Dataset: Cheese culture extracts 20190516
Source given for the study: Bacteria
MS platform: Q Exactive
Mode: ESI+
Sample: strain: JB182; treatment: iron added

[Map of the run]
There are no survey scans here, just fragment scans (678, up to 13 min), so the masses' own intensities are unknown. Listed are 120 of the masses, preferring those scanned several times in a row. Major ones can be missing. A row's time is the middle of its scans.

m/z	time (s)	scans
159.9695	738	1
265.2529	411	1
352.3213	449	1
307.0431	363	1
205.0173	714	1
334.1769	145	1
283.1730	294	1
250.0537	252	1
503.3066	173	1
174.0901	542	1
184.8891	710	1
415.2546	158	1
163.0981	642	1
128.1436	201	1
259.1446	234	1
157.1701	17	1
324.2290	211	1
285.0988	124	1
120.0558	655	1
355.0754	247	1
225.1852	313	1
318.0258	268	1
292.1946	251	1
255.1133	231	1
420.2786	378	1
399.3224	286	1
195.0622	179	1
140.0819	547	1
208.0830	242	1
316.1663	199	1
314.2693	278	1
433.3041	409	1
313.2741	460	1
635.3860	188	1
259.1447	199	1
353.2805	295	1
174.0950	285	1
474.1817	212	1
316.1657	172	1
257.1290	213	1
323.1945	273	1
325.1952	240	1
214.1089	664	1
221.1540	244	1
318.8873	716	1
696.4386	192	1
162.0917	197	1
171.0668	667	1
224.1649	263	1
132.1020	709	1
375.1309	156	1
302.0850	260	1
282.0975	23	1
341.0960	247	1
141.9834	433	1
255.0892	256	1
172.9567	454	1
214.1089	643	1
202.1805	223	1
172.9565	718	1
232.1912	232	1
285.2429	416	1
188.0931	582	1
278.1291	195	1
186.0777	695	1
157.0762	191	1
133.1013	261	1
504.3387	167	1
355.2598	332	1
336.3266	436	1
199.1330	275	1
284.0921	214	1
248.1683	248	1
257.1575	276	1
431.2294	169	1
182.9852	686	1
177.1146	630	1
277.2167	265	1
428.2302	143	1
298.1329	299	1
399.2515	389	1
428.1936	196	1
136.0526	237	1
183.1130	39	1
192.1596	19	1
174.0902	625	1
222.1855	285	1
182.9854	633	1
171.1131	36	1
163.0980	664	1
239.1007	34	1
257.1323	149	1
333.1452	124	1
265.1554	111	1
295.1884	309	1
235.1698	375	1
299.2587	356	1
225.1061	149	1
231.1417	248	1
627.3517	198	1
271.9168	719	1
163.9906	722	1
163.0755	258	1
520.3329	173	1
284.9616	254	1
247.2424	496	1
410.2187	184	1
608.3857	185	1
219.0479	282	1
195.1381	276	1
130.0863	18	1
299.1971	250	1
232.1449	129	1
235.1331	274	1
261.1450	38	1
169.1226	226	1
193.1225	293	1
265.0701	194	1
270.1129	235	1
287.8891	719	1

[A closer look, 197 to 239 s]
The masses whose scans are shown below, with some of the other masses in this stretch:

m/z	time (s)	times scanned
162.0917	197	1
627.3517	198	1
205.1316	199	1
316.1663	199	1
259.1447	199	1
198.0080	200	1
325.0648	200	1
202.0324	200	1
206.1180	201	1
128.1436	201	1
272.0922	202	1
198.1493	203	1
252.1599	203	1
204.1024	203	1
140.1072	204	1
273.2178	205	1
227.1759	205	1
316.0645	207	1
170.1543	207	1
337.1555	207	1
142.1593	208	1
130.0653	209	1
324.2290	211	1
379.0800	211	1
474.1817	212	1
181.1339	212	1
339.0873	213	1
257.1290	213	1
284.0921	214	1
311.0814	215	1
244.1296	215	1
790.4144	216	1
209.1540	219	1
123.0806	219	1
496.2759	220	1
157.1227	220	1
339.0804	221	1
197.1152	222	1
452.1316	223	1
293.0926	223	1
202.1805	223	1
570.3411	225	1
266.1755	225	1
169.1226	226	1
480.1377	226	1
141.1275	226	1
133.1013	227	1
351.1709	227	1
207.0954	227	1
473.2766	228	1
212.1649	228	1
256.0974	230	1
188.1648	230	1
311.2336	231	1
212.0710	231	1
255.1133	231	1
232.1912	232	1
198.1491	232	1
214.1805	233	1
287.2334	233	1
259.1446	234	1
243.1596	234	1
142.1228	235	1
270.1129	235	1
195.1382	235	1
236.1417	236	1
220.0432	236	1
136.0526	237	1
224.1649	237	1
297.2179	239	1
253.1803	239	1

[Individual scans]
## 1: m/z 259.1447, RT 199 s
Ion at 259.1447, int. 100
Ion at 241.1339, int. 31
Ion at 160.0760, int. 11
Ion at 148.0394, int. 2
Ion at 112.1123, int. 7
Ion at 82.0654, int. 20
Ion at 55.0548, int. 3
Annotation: Ion C15H19N2O2+, likely [M+H]+ of C15H18N2O2; structure open.
Peak formulas, by exact mass: m/z 259.1447 C15H19N2O2+ (precursor) | m/z 241.1339 C15H17N2O+ loss of H2O | m/z 160.0760 C10H10NO+ loss of C5H9NO | m/z 148.0394 C8H6NO2+ | m/z 112.1123 C7H14N+ | m/z 82.0654 C5H8N+ | m/z 55.0548 C4H7+

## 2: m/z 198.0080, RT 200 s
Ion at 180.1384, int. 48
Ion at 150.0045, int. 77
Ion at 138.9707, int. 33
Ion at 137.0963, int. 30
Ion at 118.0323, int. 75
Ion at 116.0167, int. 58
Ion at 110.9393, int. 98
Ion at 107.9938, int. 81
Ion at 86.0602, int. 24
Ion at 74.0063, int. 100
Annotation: Tentative composition C5H12NOS3+.
Peak formulas, by exact mass: m/z 150.0045 C4H8NOS2+ loss of CH4S | m/z 138.9707 C3H7S3+ loss of C2H5NO | m/z 118.0323 C4H8NOS+ loss of CH4S2 | m/z 116.0167 C4H6NOS+ | m/z 110.9393 CH3S3+ loss of C4H9NO | m/z 107.9938 C2H6NS2+ loss of C3H6OS | m/z 86.0602 C4H8NO+ | m/z 74.0063 C2H4NS+

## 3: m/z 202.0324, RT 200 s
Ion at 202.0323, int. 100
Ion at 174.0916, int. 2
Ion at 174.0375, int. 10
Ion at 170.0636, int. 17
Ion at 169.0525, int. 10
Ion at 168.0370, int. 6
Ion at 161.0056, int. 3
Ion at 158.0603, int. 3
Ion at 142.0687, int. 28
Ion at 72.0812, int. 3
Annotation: Mass differences fit CO to 174.0375. No confident formula. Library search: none.

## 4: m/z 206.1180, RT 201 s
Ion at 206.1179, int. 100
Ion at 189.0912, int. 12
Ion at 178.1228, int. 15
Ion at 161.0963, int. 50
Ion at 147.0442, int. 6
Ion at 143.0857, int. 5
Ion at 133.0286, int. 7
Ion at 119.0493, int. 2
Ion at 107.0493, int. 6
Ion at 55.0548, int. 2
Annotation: Composition C12H16NO2+; not identified further.
Peak formulas, by exact mass: m/z 206.1179 C12H16NO2+ (precursor) | m/z 189.0912 C12H13O2+ loss of NH3 | m/z 178.1228 C11H16NO+ loss of CO | m/z 161.0963 C11H13O+ loss of CH3NO | m/z 147.0442 C9H7O2+ loss of C3H9N | m/z 143.0857 C11H11+ loss of CH5NO2 | m/z 133.0286 C8H5O2+ loss of C4H11N | m/z 119.0493 C8H7O+ loss of C4H9NO | m/z 107.0493 C7H7O+ loss of C5H9NO | m/z 55.0548 C4H7+

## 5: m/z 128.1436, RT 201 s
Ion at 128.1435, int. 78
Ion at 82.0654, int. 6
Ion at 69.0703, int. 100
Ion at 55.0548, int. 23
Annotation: Composition C8H18N+; not identified further.
Peak formulas, by exact mass: m/z 128.1435 C8H18N+ (precursor) | m/z 69.0703 C5H9+ loss of C3H9N | m/z 55.0548 C4H7+ loss of C4H11N

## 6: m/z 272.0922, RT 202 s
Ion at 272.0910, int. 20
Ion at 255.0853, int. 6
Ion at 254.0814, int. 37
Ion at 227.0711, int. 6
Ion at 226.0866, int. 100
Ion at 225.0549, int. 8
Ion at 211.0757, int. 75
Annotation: Composition C15H14NO4+; not identified further.
Peak formulas, by exact mass: m/z 272.0910 C15H14NO4+ (precursor) | m/z 254.0814 C15H12NO3+ loss of H2O | m/z 227.0711 C14H11O3+ loss of CH3NO | m/z 226.0866 C14H12NO2+ loss of CH2O2 | m/z 225.0549 C14H9O3+ loss of CH5NO | m/z 211.0757 C14H11O2+ loss of CH3NO2

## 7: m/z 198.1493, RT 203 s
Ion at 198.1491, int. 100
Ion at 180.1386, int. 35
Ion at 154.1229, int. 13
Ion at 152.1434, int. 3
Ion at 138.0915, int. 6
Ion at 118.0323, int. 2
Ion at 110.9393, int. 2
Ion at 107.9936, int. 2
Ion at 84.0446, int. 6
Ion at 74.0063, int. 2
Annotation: Composition C11H20NO2+; not identified further.
Peak formulas, by exact mass: m/z 198.1491 C11H20NO2+ (precursor) | m/z 180.1386 C11H18NO+ loss of H2O | m/z 154.1229 C9H16NO+ loss of C2H4O | m/z 152.1434 C10H18N+ loss of CH2O2 | m/z 138.0915 C8H12NO+ loss of C3H8O | m/z 84.0446 C4H6NO+

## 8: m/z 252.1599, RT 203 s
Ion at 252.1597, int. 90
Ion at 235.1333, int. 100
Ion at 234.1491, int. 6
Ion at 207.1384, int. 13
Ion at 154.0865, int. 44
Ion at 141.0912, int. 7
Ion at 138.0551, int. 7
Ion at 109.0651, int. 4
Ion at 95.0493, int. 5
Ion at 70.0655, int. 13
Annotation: Ion C14H22NO3+, likely [M+H]+ of C14H21NO3; structure open.
Candidates for C14H21NO3 [M+H]+, with the chance of each: CCCCCc1cc(O)c(C2CCCN2)c(=O)o1 (in silico), p=0.18 | CCCCCC1=CC(=O)C2C(=O)NCCCC2O1 (in silico), p=0.03 | none of these, p=0.79
Peak formulas, by exact mass: m/z 252.1597 C14H22NO3+ (precursor) | m/z 235.1333 C14H19O3+ loss of NH3 | m/z 234.1491 C14H20NO2+ loss of H2O | m/z 207.1384 C13H19O2+ loss of CH3NO | m/z 154.0865 C8H12NO2+ loss of C6H10O | m/z 141.0912 C8H13O2+ | m/z 138.0551 C7H8NO2+ | m/z 109.0651 C7H9O+ | m/z 95.0493 C6H7O+ | m/z 70.0655 C4H8N+

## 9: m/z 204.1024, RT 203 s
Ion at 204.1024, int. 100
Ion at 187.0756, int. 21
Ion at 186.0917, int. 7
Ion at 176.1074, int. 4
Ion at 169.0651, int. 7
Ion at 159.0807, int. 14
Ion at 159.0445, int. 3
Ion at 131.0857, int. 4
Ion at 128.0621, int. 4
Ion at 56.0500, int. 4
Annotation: Composition C12H14NO2+; not identified further.
Peak formulas, by exact mass: m/z 204.1024 C12H14NO2+ (precursor) | m/z 187.0756 C12H11O2+ loss of NH3 | m/z 186.0917 C12H12NO+ loss of H2O | m/z 176.1074 C11H14NO+ loss of CO | m/z 169.0651 C12H9O+ loss of H2O + NH3 | m/z 159.0807 C11H11O+ loss of CH3NO | m/z 159.0445 C10H7O2+ loss of C2H7N | m/z 131.0857 C10H11+ loss of C2H3NO2 | m/z 128.0621 C10H8+• | m/z 56.0500 C3H6N+

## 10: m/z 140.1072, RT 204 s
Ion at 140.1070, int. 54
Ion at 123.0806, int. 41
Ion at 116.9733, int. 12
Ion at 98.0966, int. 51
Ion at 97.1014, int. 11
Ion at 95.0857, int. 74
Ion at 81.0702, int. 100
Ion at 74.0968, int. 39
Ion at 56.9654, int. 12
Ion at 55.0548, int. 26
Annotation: Composition C8H14NO+; not identified further.
Peak formulas, by exact mass: m/z 140.1070 C8H14NO+ (precursor) | m/z 123.0806 C8H11O+ loss of NH3 | m/z 98.0966 C6H12N+ loss of C2H2O | m/z 97.1014 C7H13+ loss of HNCO | m/z 95.0857 C7H11+ loss of CH3NO | m/z 81.0702 C6H9+ loss of C2H5NO | m/z 74.0968 C4H12N+ loss of C4H2O | m/z 55.0548 C4H7+ loss of C4H7NO

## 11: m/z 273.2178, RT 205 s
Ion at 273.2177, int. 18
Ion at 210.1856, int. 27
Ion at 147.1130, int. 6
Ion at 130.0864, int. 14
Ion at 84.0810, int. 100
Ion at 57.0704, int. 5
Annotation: Ion C14H29N2O3+, likely [M+H]+ of C14H28N2O3; structure open. Likely class: Carboxylic acids and derivatives.
Peak formulas, by exact mass: m/z 273.2177 C14H29N2O3+ (precursor) | m/z 210.1856 C13H24NO+ loss of CH5NO2 | m/z 147.1130 C6H15N2O2+ | m/z 130.0864 C6H12NO2+ | m/z 84.0810 C5H10N+ | m/z 57.0704 C4H9+

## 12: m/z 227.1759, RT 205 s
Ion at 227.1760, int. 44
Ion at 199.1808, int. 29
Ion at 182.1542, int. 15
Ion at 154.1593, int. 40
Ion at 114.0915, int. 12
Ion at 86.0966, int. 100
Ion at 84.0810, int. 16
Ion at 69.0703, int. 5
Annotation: Composition C12H23N2O2+; not identified further. Likely class: Carboxylic acids and derivatives.
Peak formulas, by exact mass: m/z 227.1760 C12H23N2O2+ (precursor) | m/z 199.1808 C11H23N2O+ loss of CO | m/z 182.1542 C11H20NO+ loss of CH3NO | m/z 154.1593 C10H20N+ loss of C2H3NO2 | m/z 114.0915 C6H12NO+ | m/z 86.0966 C5H12N+ | m/z 84.0810 C5H10N+ | m/z 69.0703 C5H9+

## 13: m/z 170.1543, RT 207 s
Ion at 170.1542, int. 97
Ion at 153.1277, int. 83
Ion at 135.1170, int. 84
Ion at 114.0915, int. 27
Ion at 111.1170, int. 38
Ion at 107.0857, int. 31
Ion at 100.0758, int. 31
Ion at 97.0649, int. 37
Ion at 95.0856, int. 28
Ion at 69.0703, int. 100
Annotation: Composition C10H20NO+; not identified further.
Peak formulas, by exact mass: m/z 170.1542 C10H20NO+ (precursor) | m/z 153.1277 C10H17O+ loss of NH3 | m/z 135.1170 C10H15+ loss of H2O + NH3 | m/z 114.0915 C6H12NO+ loss of C4H8 | m/z 111.1170 C8H15+ loss of C2H5NO | m/z 107.0857 C8H11+ | m/z 100.0758 C5H10NO+ loss of C5H10 | m/z 97.0649 C6H9O+ loss of C4H11N | m/z 95.0856 C7H11+ loss of C3H9NO | m/z 69.0703 C5H9+

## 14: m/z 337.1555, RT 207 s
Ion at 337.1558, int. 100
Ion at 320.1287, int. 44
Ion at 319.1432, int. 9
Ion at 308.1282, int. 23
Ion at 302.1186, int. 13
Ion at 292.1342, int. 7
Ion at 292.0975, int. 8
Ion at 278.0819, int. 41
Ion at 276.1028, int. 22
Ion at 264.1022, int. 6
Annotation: Ion C20H21N2O3+, likely [M+H]+ of C20H20N2O3; structure open.
Peak formulas, by exact mass: m/z 337.1558 C20H21N2O3+ (precursor) | m/z 320.1287 C20H18NO3+ loss of NH3 | m/z 308.1282 C19H18NO3+ loss of CH3N | m/z 302.1186 C20H16NO2+ loss of H2O + NH3 | m/z 292.1342 C19H18NO2+ loss of CH3NO | m/z 292.0975 C18H14NO3+ loss of C2H7N | m/z 278.0819 C17H12NO3+ loss of C3H9N | m/z 276.1028 C18H14NO2+ loss of C2H7NO | m/z 264.1022 C17H14NO2+ loss of C3H7NO

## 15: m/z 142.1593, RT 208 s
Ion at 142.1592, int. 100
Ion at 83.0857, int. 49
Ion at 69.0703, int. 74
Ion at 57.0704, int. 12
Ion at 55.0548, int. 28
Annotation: Composition C9H20N+; not identified further.
Peak formulas, by exact mass: m/z 142.1592 C9H20N+ (precursor) | m/z 83.0857 C6H11+ loss of C3H9N | m/z 69.0703 C5H9+ loss of C4H11N | m/z 57.0704 C4H9+ loss of C5H11N | m/z 55.0548 C4H7+ loss of C5H13N

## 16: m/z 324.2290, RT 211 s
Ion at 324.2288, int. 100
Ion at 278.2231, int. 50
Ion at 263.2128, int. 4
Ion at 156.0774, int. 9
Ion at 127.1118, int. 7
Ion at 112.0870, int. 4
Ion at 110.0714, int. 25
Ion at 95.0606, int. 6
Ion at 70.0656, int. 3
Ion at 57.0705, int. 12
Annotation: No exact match. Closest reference: a known compound, CCCCCC(C)NC(Cc1cnc[nH]1)C(=O)O ([M+H]+ 254.1863), shifted by +70.0419 (+C4H6O). Formula C17H29N3O3, [M+H]+. The formula is firmer than the structure.
Peak formulas, by exact mass: m/z 324.2288 C17H30N3O3+ (precursor) | m/z 278.2231 C16H28N3O+ loss of CH2O2 | m/z 156.0774 C6H10N3O2+ | m/z 127.1118 C8H15O+ | m/z 112.0870 C5H10N3+ | m/z 110.0714 C5H8N3+ | m/z 95.0606 C5H7N2+ | m/z 57.0705 C4H9+

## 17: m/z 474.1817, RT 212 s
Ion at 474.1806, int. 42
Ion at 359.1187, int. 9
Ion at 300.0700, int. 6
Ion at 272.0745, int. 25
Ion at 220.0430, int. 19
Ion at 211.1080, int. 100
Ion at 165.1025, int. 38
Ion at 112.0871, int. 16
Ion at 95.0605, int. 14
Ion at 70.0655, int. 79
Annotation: Fragments with one fitting formula: 165.1025 C9H13N2O+, 112.0871 C5H10N3+, 95.0605 C5H7N2+, 70.0655 C4H8N+. Often a marker: 70.0655 (proline immonium); isomers are possible. No confident formula. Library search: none.

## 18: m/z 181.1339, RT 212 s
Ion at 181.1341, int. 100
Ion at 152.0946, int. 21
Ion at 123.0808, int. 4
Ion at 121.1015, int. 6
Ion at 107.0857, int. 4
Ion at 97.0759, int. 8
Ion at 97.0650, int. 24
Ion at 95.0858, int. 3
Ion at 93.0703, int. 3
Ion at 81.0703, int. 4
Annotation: Ion C10H17N2O+, likely [M+H]+ of C10H16N2O; structure open.
Peak formulas, by exact mass: m/z 181.1341 C10H17N2O+ (precursor) | m/z 152.0946 C8H12N2O+• | m/z 123.0808 C8H11O+ loss of C2H6N2 | m/z 121.1015 C9H13+ loss of CH4N2O | m/z 107.0857 C8H11+ loss of C2H6N2O | m/z 97.0759 C5H9N2+ loss of C5H8O | m/z 97.0650 C6H9O+ loss of C4H8N2 | m/z 95.0858 C7H11+ loss of C3H6N2O | m/z 93.0703 C7H9+ loss of C3H8N2O | m/z 81.0703 C6H9+

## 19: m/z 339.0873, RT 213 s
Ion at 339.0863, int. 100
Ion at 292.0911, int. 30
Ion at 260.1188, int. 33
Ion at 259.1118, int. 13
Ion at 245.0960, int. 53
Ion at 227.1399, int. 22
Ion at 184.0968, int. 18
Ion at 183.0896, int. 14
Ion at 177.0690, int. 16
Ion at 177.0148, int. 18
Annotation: No confident formula. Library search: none.

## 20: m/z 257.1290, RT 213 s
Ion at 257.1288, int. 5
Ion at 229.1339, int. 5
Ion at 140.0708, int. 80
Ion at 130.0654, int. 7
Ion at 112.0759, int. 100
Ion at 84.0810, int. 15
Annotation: Composition C15H17N2O2+; not identified further.
Peak formulas, by exact mass: m/z 257.1288 C15H17N2O2+ (precursor) | m/z 229.1339 C14H17N2O+ loss of CO | m/z 140.0708 C7H10NO2+ | m/z 130.0654 C9H8N+ | m/z 112.0759 C6H10NO+ | m/z 84.0810 C5H10N+

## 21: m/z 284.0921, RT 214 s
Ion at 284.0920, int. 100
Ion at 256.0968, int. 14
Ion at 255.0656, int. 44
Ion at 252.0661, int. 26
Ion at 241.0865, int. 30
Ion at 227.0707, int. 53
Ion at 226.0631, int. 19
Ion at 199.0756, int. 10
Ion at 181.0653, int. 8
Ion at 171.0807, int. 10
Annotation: Composition C16H14NO4+; not identified further.
Peak formulas, by exact mass: m/z 284.0920 C16H14NO4+ (precursor) | m/z 256.0968 C15H14NO3+ loss of CO | m/z 255.0656 C15H11O4+ loss of CH3N | m/z 252.0661 C15H10NO3+ loss of CH4O | m/z 241.0865 C15H13O3+ loss of HNCO | m/z 227.0707 C14H11O3+ loss of C2H3NO | m/z 226.0631 C14H10O3+• | m/z 199.0756 C13H11O2+ loss of C3H3NO2 | m/z 181.0653 C13H9O+ | m/z 171.0807 C12H11O+

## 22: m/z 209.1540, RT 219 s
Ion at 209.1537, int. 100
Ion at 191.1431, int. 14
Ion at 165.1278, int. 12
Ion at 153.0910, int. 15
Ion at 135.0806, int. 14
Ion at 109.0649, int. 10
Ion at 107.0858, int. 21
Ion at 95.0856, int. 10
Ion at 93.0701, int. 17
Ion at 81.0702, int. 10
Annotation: Composition C13H21O2+; not identified further.
Peak formulas, by exact mass: m/z 209.1537 C13H21O2+ (precursor) | m/z 191.1431 C13H19O+ loss of H2O | m/z 165.1278 C11H17O+ loss of C2H4O | m/z 153.0910 C9H13O2+ loss of C4H8 | m/z 135.0806 C9H11O+ loss of C4H10O | m/z 109.0649 C7H9O+ | m/z 107.0858 C8H11+ | m/z 95.0856 C7H11+ | m/z 93.0701 C7H9+ | m/z 81.0702 C6H9+

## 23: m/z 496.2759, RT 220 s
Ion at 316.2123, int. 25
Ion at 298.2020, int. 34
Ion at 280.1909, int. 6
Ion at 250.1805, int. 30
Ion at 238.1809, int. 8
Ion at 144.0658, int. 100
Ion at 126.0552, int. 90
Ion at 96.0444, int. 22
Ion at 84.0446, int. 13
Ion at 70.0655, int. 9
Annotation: Ion C22H42NO11+, likely [M+H]+ of C22H41NO11; structure open. Likely class: Organooxygen compounds.
Peak formulas, by exact mass: m/z 316.2123 C16H30NO5+ | m/z 298.2020 C16H28NO4+ | m/z 250.1805 C15H24NO2+ | m/z 238.1809 C14H24NO2+ | m/z 144.0658 C6H10NO3+ | m/z 126.0552 C6H8NO2+ | m/z 96.0444 C5H6NO+ | m/z 84.0446 C4H6NO+ | m/z 70.0655 C4H8N+

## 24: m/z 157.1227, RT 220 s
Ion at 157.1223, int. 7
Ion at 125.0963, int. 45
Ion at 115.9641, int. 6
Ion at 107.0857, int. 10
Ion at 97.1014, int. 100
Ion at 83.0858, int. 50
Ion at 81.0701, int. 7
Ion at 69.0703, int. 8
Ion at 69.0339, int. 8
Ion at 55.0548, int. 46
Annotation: Composition C9H17O2+; not identified further.
Peak formulas, by exact mass: m/z 157.1223 C9H17O2+ (precursor) | m/z 125.0963 C8H13O+ loss of CH4O | m/z 107.0857 C8H11+ | m/z 97.1014 C7H13+ loss of C2H4O2 | m/z 83.0858 C6H11+ loss of C3H6O2 | m/z 81.0701 C6H9+ loss of C3H8O2 | m/z 69.0703 C5H9+ loss of C4H8O2 | m/z 69.0339 C4H5O+ loss of C5H12O | m/z 55.0548 C4H7+

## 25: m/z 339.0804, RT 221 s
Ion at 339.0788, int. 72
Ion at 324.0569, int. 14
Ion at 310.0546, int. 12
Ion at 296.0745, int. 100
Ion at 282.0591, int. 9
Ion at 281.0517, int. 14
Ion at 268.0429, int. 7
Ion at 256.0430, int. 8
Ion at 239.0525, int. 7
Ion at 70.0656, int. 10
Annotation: Mass differences fit HNCO to 296.0745. Candidate ion formulas, none certain: C18H15N2O3S+ 0.77; C12H16N2NaO8+ 0.23. If right, neutral C18H14N2O3S, [M+H]+. If C18H15N2O3S+: fragment formulas: 310.0546 C17H12NO3S+, 296.0745 C17H14NO2S+, 282.0591 C16H12NO2S+, 268.0429 C15H10NO2S+, 256.0430 C14H10NO2S+, 239.0525 C15H11OS+, 70.0656 C4H8N+. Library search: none.

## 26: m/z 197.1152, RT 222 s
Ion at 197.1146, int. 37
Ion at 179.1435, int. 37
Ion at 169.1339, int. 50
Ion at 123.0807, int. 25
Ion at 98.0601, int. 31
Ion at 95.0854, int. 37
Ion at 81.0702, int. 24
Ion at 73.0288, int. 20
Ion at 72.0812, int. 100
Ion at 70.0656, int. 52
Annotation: Fragments with one fitting formula: 123.0807 C8H11O+, 95.0854 C7H11+, 73.0288 C3H5O2+, 72.0812 C4H10N+. No confident formula. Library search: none.

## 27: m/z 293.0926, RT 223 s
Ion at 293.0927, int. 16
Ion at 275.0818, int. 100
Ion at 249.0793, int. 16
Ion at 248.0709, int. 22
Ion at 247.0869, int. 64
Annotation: Ion C17H13N2O3+, likely [M+H]+ of C17H12N2O3; structure open.
Peak formulas, by exact mass: m/z 293.0927 C17H13N2O3+ (precursor) | m/z 275.0818 C17H11N2O2+ loss of H2O | m/z 249.0793 C16H11NO2+• | m/z 248.0709 C16H10NO2+ loss of CH3NO | m/z 247.0869 C16H11N2O+ loss of CH2O2

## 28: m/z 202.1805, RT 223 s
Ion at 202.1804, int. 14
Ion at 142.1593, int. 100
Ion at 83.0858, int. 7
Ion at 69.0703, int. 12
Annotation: Ion C11H24NO2+, likely [M+H]+ of C11H23NO2; structure open.
Peak formulas, by exact mass: m/z 202.1804 C11H24NO2+ (precursor) | m/z 142.1593 C9H20N+ loss of C2H4O2 | m/z 83.0858 C6H11+ | m/z 69.0703 C5H9+

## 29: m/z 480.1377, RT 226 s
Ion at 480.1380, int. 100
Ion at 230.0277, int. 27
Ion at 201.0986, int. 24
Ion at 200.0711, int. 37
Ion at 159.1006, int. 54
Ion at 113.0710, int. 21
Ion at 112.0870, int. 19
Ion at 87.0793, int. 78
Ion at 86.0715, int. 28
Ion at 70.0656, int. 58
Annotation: Fragments with one fitting formula: 113.0710 C5H9N2O+, 112.0870 C5H10N3+, 86.0715 C3H8N3+, 70.0656 C4H8N+. Often a marker: 70.0656 (proline immonium); isomers are possible. Candidate ion formulas, none certain: C20H26N5O5S2+ 0.31. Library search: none.

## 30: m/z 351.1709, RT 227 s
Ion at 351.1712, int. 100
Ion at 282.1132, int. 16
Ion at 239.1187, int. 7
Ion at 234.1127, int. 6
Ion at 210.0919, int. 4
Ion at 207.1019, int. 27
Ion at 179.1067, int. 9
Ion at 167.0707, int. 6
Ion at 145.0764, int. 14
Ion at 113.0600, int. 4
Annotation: Ion C21H23N2O3+, likely [M+H]+ of C21H22N2O3; structure open.
Peak formulas, by exact mass: m/z 351.1712 C21H23N2O3+ (precursor) | m/z 282.1132 C17H16NO3+ loss of C4H7N | m/z 239.1187 C15H15N2O+ | m/z 234.1127 C13H16NO3+ | m/z 210.0919 C14H12NO+ | m/z 207.1019 C12H15O3+ | m/z 179.1067 C11H15O2+ | m/z 167.0707 C9H11O3+ | m/z 145.0764 C9H9N2+ | m/z 113.0600 C6H9O2+

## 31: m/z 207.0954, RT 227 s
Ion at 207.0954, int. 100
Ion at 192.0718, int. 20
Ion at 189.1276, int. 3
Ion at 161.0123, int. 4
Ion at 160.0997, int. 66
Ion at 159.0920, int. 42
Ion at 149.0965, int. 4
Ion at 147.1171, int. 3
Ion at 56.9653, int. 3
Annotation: Ion C11H15N2S+, likely [M+H]+ of C11H14N2S; structure open.
Peak formulas, by exact mass: m/z 207.0954 C11H15N2S+ (precursor) | m/z 192.0718 C10H12N2S+• | m/z 160.0997 C10H12N2+• | m/z 159.0920 C10H11N2+ loss of CH4S | m/z 147.1171 C11H15+ loss of N2S

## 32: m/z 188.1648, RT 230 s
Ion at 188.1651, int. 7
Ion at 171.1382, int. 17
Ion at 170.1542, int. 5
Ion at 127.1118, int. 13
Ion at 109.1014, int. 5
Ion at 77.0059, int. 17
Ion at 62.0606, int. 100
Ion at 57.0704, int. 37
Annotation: [M+H]+ of C10H21NO2; best candidate, uncertain: NAE 8:0, CCCCCCCC(=O)NCCO. Likely class: Organonitrogen compounds.
Candidates for C10H21NO2 [M+H]+, with the chance of each: NAE 8:0, CCCCCCCC(=O)NCCO, p=0.50 | 2-aminoethyl octanoate, CCCCCCCC(=O)OCCN (in silico), p=0.03 | none of these, p=0.47
Peak formulas, by exact mass: m/z 188.1651 C10H22NO2+ (precursor) | m/z 171.1382 C10H19O2+ loss of NH3 | m/z 170.1542 C10H20NO+ loss of H2O | m/z 127.1118 C8H15O+ loss of C2H7NO | m/z 109.1014 C8H13+ | m/z 62.0606 C2H8NO+ | m/z 57.0704 C4H9+

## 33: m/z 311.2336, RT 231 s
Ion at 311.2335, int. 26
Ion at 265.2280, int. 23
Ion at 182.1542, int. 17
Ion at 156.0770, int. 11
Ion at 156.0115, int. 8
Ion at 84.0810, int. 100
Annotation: Composition C17H31N2O3+; not identified further.
Peak formulas, by exact mass: m/z 311.2335 C17H31N2O3+ (precursor) | m/z 265.2280 C16H29N2O+ loss of CH2O2 | m/z 182.1542 C11H20NO+ | m/z 84.0810 C5H10N+

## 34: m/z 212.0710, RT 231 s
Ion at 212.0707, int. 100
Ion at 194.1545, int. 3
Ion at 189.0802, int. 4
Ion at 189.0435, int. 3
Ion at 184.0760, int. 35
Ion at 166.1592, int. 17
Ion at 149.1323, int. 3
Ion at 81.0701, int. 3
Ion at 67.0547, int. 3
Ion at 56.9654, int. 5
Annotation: Mass differences fit CO to 184.0760. No confident formula. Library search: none.

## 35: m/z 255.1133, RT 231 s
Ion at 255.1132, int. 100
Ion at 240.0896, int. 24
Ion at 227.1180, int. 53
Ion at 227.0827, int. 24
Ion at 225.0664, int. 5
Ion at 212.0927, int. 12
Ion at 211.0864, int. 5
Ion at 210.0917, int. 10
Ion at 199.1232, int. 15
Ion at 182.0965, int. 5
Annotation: Ion C15H15N2O2+, likely [M+H]+ of C15H14N2O2; structure open.
Peak formulas, by exact mass: m/z 255.1132 C15H15N2O2+ (precursor) | m/z 240.0896 C14H12N2O2+• | m/z 227.1180 C14H15N2O+ loss of CO | m/z 227.0827 C13H11N2O2+ loss of C2H4 | m/z 225.0664 C13H9N2O2+ loss of C2H6 | m/z 211.0864 C13H11N2O+ loss of C2H4O | m/z 210.0917 C14H12NO+ loss of CH3NO | m/z 199.1232 C13H15N2+ loss of C2O2 | m/z 182.0965 C13H12N+ loss of C2H3NO2

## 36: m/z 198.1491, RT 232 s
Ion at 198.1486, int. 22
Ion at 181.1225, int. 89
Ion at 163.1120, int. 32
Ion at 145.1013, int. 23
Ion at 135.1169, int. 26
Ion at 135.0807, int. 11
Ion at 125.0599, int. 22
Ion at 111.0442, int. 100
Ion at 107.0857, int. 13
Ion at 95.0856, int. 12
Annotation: Composition C11H20NO2+; not identified further.
Peak formulas, by exact mass: m/z 198.1486 C11H20NO2+ (precursor) | m/z 181.1225 C11H17O2+ loss of NH3 | m/z 163.1120 C11H15O+ loss of H2O + NH3 | m/z 145.1013 C11H13+ loss of 2 H2O + NH3 | m/z 135.1169 C10H15+ loss of CH5NO2 | m/z 135.0807 C9H11O+ | m/z 125.0599 C7H9O2+ loss of C4H11N | m/z 111.0442 C6H7O2+ loss of C5H13N | m/z 107.0857 C8H11+ loss of C3H9NO2 | m/z 95.0856 C7H11+

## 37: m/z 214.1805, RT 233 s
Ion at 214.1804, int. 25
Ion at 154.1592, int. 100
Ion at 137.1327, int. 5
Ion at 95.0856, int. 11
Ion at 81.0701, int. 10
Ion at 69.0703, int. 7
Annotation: Ion C12H24NO2+, likely [M+H]+ of C12H23NO2; structure open.
Candidates for C12H23NO2 [M+H]+, with the chance of each: 3-aminododec-6-enoic acid, CCCCCC=CCCC(N)CC(=O)O, p=0.32 | none of these, p=0.68
Peak formulas, by exact mass: m/z 214.1804 C12H24NO2+ (precursor) | m/z 154.1592 C10H20N+ loss of C2H4O2 | m/z 137.1327 C10H17+ loss of C2H7NO2 | m/z 95.0856 C7H11+ | m/z 81.0701 C6H9+ | m/z 69.0703 C5H9+

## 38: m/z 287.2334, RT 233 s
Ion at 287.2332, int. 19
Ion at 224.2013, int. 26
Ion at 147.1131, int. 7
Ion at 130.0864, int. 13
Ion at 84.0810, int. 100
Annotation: Ion C15H31N2O3+, likely [M+H]+ of C15H30N2O3; structure open. Likely class: Carboxylic acids and derivatives.
Candidates for C15H30N2O3 [M+H]+, with the chance of each: 2-amino-6-(nonanoylamino)hexanoic acid, CCCCCCCCC(=O)NCCCCC(N)C(=O)O (in silico), p=0.10 | CC(C)CCCCCC(=O)NC(CCCCN)C(=O)O (in silico), p=0.06 | Lys-C9:0, CCCCCCCCC(=O)NC(CCCCN)C(=O)O (in silico), p=0.04 | none of these, p=0.80
Peak formulas, by exact mass: m/z 287.2332 C15H31N2O3+ (precursor) | m/z 224.2013 C14H26NO+ loss of CH5NO2 | m/z 147.1131 C6H15N2O2+ | m/z 130.0864 C6H12NO2+ | m/z 84.0810 C5H10N+

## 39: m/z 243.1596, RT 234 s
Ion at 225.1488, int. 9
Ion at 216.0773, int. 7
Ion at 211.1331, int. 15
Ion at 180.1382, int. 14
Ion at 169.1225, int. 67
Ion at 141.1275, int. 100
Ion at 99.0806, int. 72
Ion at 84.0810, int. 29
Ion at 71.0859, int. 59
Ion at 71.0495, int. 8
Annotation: C13H23O4+ fits the precursor's mass; [M+H]+ of C13H22O4. Structure not assigned.
Peak formulas, by exact mass: m/z 225.1488 C13H21O3+ loss of H2O | m/z 211.1331 C12H19O3+ loss of CH4O | m/z 169.1225 C10H17O2+ loss of C3H6O2 | m/z 141.1275 C9H17O+ | m/z 99.0806 C6H11O+ | m/z 71.0859 C5H11+ | m/z 71.0495 C4H7O+

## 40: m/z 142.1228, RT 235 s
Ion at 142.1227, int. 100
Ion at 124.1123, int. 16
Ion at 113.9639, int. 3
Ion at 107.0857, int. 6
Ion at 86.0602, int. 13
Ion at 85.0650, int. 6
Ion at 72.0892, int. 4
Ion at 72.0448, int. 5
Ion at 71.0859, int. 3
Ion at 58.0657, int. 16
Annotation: Composition C8H16NO+; not identified further.
Peak formulas, by exact mass: m/z 142.1227 C8H16NO+ (precursor) | m/z 124.1123 C8H14N+ loss of H2O | m/z 107.0857 C8H11+ loss of H2O + NH3 | m/z 86.0602 C4H8NO+ loss of C4H8 | m/z 85.0650 C5H9O+ loss of C3H7N | m/z 72.0448 C3H6NO+ loss of C5H10 | m/z 71.0859 C5H11+ loss of C3H5NO | m/z 58.0657 C3H8N+ loss of C5H8O

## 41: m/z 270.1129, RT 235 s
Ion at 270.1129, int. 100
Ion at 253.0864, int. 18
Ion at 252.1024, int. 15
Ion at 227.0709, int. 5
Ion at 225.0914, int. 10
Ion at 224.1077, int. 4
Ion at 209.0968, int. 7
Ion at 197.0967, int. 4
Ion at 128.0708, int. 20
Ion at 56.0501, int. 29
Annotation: Composition C16H16NO3+; not identified further.
Peak formulas, by exact mass: m/z 270.1129 C16H16NO3+ (precursor) | m/z 253.0864 C16H13O3+ loss of NH3 | m/z 252.1024 C16H14NO2+ loss of H2O | m/z 227.0709 C14H11O3+ loss of C2H5N | m/z 225.0914 C15H13O2+ loss of CH3NO | m/z 224.1077 C15H14NO+ loss of CH2O2 | m/z 209.0968 C15H13O+ loss of CH3NO2 | m/z 197.0967 C14H13O+ loss of C2H3NO2 | m/z 128.0708 C6H10NO2+ | m/z 56.0501 C3H6N+

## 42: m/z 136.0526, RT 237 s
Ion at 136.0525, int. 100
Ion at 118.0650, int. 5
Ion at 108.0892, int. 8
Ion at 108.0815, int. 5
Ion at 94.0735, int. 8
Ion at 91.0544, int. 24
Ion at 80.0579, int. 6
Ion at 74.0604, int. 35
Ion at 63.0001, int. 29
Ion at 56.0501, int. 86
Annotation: Fragments with one fitting formula: 91.0544 C7H7+, 74.0604 C3H8NO+, 56.0501 C3H6N+. Often a marker: 91.0544 (benzyl or tropylium); isomers are possible. No confident formula. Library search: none.

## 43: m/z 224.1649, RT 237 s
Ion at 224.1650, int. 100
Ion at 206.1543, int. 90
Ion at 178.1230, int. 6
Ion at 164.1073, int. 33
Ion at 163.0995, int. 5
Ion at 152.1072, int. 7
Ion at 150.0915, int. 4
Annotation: Ion C13H22NO2+, likely [M+H]+ of C13H21NO2; structure open.
Peak formulas, by exact mass: m/z 224.1650 C13H22NO2+ (precursor) | m/z 206.1543 C13H20NO+ loss of H2O | m/z 178.1230 C11H16NO+ loss of C2H6O | m/z 164.1073 C10H14NO+ loss of C3H8O | m/z 152.1072 C9H14NO+ loss of C4H8O | m/z 150.0915 C9H12NO+ loss of C4H10O

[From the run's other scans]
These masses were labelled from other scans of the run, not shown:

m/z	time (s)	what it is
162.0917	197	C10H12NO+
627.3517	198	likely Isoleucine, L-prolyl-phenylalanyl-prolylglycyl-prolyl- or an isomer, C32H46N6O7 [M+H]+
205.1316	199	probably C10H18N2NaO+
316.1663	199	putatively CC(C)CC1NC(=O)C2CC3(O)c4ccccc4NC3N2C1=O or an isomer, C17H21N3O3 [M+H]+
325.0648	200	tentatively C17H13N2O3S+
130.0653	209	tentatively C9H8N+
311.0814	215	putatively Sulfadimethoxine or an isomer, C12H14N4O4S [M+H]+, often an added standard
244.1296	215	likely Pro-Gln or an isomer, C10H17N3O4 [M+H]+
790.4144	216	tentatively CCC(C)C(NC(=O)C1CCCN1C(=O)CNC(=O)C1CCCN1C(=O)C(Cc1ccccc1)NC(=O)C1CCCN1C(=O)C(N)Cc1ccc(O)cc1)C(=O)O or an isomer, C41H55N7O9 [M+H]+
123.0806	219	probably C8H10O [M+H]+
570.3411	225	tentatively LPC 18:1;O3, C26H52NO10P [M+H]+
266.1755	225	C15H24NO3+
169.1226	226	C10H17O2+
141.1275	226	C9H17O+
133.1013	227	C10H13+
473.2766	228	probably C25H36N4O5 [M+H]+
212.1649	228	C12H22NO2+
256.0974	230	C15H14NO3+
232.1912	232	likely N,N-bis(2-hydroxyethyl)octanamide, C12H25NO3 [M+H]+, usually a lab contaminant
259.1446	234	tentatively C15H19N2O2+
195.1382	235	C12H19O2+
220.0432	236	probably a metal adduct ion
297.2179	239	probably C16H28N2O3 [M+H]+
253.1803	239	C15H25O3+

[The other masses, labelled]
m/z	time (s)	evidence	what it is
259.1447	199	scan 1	probably C15H18N2O2 [M+H]+
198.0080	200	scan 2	tentatively C5H12NOS3+
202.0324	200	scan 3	unlabelled
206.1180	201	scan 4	C12H16NO2+
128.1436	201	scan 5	C8H18N+
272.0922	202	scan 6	C15H14NO4+
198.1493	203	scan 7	C11H20NO2+
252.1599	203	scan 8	probably C14H21NO3 [M+H]+
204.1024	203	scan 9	C12H14NO2+
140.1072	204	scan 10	C8H14NO+
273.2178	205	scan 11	probably C14H28N2O3 [M+H]+
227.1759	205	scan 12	C12H23N2O2+
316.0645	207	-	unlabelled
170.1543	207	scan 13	C10H20NO+
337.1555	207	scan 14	probably C20H20N2O3 [M+H]+
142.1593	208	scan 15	C9H20N+
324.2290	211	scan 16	probably C17H29N3O3 [M+H]+
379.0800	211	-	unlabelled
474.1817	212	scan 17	unlabelled
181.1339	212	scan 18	probably C10H16N2O [M+H]+
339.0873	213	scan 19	unlabelled
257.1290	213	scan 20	C15H17N2O2+
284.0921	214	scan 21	C16H14NO4+
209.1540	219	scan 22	C13H21O2+
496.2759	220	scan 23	probably C22H41NO11 [M+H]+
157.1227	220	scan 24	C9H17O2+
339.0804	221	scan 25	unlabelled
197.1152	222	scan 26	unlabelled
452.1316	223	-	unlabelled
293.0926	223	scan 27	probably C17H12N2O3 [M+H]+
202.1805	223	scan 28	probably C11H23NO2 [M+H]+
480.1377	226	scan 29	unlabelled
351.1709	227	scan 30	probably C21H22N2O3 [M+H]+
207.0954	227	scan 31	probably C11H14N2S [M+H]+
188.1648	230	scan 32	tentatively NAE 8:0, C10H21NO2 [M+H]+
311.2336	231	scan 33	C17H31N2O3+
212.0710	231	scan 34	unlabelled
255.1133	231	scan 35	probably C15H14N2O2 [M+H]+
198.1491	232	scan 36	C11H20NO2+
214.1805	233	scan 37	probably C12H23NO2 [M+H]+
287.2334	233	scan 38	probably C15H30N2O3 [M+H]+
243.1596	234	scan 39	probably C13H22O4 [M+H]+
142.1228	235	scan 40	C8H16NO+
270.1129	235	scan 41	C16H16NO3+
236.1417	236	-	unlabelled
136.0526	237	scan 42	unlabelled
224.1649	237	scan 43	probably C13H21NO2 [M+H]+